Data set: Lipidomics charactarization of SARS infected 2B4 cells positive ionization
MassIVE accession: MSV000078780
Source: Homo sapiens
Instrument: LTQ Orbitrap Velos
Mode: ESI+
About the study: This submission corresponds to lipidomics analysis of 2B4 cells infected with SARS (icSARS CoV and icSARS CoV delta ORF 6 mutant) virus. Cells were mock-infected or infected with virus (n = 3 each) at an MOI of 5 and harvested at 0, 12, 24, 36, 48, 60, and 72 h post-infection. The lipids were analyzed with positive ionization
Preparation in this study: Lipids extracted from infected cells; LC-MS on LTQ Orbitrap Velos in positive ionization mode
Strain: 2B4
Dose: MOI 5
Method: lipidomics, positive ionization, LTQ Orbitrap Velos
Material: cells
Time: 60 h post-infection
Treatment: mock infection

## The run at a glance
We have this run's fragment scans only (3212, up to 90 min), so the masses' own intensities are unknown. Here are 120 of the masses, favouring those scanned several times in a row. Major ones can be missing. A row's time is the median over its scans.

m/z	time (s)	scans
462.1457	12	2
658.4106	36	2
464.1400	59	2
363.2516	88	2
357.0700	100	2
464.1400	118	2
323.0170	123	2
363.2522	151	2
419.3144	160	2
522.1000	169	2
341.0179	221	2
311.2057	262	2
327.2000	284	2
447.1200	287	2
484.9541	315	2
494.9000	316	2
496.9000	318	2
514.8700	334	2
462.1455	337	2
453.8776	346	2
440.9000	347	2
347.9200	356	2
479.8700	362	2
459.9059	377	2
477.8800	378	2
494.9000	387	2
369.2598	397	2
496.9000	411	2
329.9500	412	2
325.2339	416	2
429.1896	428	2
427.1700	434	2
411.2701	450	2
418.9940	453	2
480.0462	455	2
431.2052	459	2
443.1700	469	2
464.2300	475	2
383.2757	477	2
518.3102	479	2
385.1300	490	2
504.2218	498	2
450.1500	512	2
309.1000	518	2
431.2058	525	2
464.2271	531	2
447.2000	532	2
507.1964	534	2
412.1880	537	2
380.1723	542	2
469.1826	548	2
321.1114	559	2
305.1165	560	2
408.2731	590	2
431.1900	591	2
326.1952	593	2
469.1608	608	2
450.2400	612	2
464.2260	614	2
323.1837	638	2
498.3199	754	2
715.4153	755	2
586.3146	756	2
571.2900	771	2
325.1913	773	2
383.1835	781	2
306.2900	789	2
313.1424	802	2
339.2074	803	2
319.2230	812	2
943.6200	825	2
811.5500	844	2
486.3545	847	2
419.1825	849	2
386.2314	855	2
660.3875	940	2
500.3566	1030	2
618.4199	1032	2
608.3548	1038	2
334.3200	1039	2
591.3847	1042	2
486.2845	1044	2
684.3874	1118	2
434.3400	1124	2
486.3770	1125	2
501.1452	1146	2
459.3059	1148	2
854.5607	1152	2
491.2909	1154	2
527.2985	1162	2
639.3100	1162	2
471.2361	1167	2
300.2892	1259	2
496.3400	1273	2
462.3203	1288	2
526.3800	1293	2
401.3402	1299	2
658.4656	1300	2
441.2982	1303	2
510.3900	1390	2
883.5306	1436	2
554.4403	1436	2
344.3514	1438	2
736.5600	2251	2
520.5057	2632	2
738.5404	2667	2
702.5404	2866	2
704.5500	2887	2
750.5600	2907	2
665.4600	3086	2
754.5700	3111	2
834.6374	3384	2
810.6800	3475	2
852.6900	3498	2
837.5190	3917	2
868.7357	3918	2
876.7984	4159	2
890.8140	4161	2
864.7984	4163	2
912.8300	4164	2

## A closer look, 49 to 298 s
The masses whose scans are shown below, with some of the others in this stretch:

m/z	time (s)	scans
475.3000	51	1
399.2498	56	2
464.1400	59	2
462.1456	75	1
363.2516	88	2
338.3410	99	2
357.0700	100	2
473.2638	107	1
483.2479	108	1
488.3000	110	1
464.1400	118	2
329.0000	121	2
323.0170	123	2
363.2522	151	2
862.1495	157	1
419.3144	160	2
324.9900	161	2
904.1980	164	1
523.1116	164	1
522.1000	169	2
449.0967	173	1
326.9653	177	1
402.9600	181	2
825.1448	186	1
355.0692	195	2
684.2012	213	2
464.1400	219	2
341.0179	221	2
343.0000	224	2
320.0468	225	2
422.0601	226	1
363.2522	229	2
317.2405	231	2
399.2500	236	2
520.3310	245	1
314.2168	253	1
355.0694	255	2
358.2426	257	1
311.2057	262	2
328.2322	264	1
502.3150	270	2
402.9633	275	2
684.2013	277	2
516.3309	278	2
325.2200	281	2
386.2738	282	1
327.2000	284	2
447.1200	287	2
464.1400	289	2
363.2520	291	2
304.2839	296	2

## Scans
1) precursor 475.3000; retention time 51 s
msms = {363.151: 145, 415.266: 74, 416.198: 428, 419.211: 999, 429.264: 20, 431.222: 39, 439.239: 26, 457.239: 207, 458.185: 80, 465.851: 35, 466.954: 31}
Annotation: Ion formula probably C28H44O4P+. A better scan would help confirm this. Much of the strong signal is not assigned to this ion.

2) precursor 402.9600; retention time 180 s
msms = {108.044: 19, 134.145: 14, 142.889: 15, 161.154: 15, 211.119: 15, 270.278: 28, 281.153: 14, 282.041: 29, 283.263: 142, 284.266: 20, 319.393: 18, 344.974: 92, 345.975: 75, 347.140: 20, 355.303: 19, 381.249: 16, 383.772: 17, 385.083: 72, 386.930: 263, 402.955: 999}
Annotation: Reads as inorganic or metal-containing ion. A better scan would help confirm this. Confidence 0.74.

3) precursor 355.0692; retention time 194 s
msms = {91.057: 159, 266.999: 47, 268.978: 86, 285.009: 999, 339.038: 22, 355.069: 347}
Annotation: Reads as siloxane background ion. Confidence 0.95.

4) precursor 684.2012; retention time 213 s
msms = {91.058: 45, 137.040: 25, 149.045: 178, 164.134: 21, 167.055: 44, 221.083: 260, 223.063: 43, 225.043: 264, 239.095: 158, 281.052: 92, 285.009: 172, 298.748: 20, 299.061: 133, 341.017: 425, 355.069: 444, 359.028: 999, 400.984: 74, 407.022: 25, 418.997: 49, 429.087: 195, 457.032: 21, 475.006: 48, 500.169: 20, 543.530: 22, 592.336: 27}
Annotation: Reads as siloxane background ion. Confidence 0.95.

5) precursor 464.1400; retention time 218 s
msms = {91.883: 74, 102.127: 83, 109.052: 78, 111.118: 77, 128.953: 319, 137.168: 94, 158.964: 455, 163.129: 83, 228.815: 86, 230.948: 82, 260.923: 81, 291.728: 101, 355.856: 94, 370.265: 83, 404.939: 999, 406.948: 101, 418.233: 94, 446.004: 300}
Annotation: Low-mass fragments fit 111.118 C8H15+, 102.127 C6H16N+. No formula scored well. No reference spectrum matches.

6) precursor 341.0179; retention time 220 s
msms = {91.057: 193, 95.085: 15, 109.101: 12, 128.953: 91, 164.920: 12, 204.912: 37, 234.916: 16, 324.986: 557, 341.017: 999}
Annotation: Reads as inorganic or metal-containing ion. Confidence 0.80.

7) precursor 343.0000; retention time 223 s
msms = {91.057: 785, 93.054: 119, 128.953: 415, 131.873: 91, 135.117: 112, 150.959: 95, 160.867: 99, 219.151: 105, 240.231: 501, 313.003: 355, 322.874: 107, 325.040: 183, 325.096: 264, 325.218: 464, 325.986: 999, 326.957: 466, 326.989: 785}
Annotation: Low-mass fragments fit 135.117 C10H15+, 93.054 C3H9O3+. No formula scored well. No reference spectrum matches.

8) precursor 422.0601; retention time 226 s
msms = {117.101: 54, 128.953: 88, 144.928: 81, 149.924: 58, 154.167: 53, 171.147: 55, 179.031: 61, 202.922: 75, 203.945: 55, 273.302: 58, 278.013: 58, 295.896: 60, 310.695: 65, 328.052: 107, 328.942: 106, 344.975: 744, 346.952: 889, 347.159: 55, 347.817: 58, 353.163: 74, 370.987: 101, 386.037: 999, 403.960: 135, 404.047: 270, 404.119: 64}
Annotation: Precursor loses 2 H2O to 386.037. Low-mass fragments fit 117.101 C5H13N2O+. No formula scored well. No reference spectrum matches.

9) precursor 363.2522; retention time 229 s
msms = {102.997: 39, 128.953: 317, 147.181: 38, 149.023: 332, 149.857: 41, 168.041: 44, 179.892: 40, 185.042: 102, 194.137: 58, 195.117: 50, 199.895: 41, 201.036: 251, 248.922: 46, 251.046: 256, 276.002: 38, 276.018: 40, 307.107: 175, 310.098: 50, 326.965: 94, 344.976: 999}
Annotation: Fragment formulas: 195.117 C15H15+, 149.023 C8H5O3+. Ion formula probably C22H35O4+.

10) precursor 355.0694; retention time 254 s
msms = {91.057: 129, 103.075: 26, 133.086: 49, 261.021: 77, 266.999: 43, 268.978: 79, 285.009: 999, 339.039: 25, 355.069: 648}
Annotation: Reads as siloxane background ion. Confidence 0.95.

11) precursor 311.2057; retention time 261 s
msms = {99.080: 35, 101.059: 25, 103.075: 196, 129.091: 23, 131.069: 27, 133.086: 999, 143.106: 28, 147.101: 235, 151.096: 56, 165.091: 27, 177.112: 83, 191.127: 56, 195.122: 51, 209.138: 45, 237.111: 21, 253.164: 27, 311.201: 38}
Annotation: Ion C14H31O7+, likely [M+H]+ of C14H30O7; structure open. Confidence 0.89.
Possible structures for C14H30O7 [M+H]+ (probability): COCCOCCOCCOCCOCCOCCOC 24%; OCCCOCCOCCOCCOCCOCCCO 6%; CC(O)COC(C)COCCOCCOCCOCCO (in silico) 3%; CC(O)COCCOCCOCCOCCOCC(C)O (in silico) 3%; something else 64%

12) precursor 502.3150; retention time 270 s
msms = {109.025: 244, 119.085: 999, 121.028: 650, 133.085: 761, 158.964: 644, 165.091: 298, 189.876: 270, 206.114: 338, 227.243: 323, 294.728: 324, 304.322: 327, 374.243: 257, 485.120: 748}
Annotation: Ion formula probably C29H44NO6+. A better scan would help confirm this. Confidence 0.70.

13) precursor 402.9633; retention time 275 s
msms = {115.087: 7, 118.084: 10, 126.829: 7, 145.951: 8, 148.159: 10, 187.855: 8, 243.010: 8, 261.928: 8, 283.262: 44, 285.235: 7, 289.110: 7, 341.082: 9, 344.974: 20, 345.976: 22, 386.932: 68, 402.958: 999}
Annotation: Reads as inorganic or metal-containing ion. Confidence 0.80.

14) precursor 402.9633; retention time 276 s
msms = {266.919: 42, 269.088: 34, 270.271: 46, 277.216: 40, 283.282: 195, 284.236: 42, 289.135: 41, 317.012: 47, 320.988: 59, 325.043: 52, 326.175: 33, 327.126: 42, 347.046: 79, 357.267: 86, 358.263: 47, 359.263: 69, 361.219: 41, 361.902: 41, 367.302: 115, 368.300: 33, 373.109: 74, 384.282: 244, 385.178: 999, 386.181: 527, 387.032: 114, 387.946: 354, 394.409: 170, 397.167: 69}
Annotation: Reads as inorganic or metal-containing ion. A better scan would help confirm this. Confidence 0.77.

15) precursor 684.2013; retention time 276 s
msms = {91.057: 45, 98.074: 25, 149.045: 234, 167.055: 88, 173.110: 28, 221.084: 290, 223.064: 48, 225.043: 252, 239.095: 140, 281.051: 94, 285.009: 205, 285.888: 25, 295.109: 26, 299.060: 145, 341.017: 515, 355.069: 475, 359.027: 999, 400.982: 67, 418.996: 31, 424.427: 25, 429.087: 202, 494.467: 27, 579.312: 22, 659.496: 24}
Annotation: Reads as siloxane background ion. Confidence 0.95.

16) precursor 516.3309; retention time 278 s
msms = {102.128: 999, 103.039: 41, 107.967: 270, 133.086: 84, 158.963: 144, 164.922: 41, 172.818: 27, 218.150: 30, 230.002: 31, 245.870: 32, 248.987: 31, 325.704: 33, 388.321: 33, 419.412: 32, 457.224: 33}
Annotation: Low-mass fragments fit 102.128 C6H16N+. Candidate ion formulas, none certain: C27H50NO6S+ 0.19. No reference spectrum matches.

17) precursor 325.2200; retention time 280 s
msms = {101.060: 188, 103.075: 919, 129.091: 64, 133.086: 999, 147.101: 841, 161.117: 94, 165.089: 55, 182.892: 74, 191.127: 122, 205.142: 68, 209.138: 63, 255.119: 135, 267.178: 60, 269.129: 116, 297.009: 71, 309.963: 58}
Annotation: Ion C15H33O7+, likely [M+H]+ of C15H32O7; structure open. Confidence 0.75.
Possible structures for C15H32O7 [M+H]+ (probability): CCOCCOCCOCCOCCOCCOCCOC 27%; COCCOCCOCCCOCCOCCOCCOC (in silico) 5%; something else 68%

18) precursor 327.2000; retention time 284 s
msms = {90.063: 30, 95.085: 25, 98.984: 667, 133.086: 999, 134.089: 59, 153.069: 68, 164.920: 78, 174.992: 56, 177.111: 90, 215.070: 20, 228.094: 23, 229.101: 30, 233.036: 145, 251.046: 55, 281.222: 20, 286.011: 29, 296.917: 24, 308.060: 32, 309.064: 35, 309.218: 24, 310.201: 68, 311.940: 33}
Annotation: Ion formula probably C14H31O8+. This spectrum alone may not be enough to confirm it. Confidence 0.60.
Possible structures for C14H30O8 [M+H]+ (probability): heptaethylene glycol, OCCOCCOCCOCCOCCOCCOCCO 35%; something else 65%

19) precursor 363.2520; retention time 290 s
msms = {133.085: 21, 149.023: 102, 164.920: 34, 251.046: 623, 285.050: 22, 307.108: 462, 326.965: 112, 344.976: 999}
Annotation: Ion formula probably C22H35O4+. Much of the strong signal is not assigned to this ion.

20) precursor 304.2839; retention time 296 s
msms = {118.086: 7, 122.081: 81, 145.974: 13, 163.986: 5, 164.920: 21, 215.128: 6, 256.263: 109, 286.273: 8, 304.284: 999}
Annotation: Assigned ions: 286.273 C17H36NO2+, 256.263 C16H34NO+, 122.081 C4H12NO3+, 118.086 C5H12NO2+. Tentatively N,N-bis(2-hydroxyethyl)tridecan-1-amine oxide, CCCCCCCCCCCCC[N+]([O-])(CCO)CCO or a related isomer (C17H37NO3, [M+H]+). Confidence 0.52. Likely class: Organonitrogen compounds.
Possible structures for C17H37NO3 [M+H]+ (probability): N,N-bis(2-hydroxyethyl)tridecan-1-amine oxide, CCCCCCCCCCCCC[N+]([O-])(CCO)CCO 38%; something else 62%

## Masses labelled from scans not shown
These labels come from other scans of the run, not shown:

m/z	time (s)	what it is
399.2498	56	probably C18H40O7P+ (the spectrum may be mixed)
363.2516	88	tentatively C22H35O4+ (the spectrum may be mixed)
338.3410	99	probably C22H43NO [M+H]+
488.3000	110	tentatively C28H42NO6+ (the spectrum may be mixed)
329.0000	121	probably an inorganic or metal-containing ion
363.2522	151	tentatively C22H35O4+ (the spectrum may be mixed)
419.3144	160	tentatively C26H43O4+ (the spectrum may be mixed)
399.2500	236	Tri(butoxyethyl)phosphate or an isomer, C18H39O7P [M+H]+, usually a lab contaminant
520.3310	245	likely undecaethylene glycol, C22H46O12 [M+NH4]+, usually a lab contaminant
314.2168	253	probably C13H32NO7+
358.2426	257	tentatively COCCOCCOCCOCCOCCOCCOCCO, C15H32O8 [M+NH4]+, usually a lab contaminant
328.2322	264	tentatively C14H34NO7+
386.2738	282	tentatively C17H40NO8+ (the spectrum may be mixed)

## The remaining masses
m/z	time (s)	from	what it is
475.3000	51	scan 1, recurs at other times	tentatively C28H44O4P+ (the spectrum may be mixed) (perhaps background, or a peak's tail)
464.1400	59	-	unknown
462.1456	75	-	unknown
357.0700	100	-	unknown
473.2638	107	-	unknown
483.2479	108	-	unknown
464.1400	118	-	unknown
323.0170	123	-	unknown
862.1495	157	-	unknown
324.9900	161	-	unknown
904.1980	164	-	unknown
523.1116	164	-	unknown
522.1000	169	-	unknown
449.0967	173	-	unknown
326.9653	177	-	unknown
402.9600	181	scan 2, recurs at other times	probably an inorganic or metal-containing ion (perhaps background, or a peak's tail)
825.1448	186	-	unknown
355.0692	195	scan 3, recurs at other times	probably a siloxane background ion (perhaps background, or a peak's tail)
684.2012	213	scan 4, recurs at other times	probably a siloxane background ion (perhaps background, or a peak's tail)
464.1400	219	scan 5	unknown
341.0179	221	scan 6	probably an inorganic or metal-containing ion
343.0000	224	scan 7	unknown
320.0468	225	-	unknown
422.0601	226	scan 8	unknown
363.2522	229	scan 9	tentatively C22H35O4+
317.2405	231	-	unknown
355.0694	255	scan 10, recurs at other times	probably a siloxane background ion (perhaps background, or a peak's tail)
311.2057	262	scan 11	probably C14H30O7 [M+H]+
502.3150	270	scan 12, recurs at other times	tentatively C29H44NO6+ (perhaps background, or a peak's tail)
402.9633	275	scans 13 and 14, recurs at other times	probably an inorganic or metal-containing ion (perhaps background, or a peak's tail)
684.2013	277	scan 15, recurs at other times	probably a siloxane background ion (perhaps background, or a peak's tail)
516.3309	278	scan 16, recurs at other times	unknown (perhaps background, or a peak's tail)
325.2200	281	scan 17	probably C15H32O7 [M+H]+
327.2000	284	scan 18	tentatively C14H31O8+
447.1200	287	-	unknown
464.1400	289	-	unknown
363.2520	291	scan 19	tentatively C22H35O4+ (the spectrum may be mixed)
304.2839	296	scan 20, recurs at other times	tentatively N,N-bis(2-hydroxyethyl)tridecan-1-amine oxide or an isomer, C17H37NO3 [M+H]+, usually a lab contaminant (perhaps background, or a peak's tail)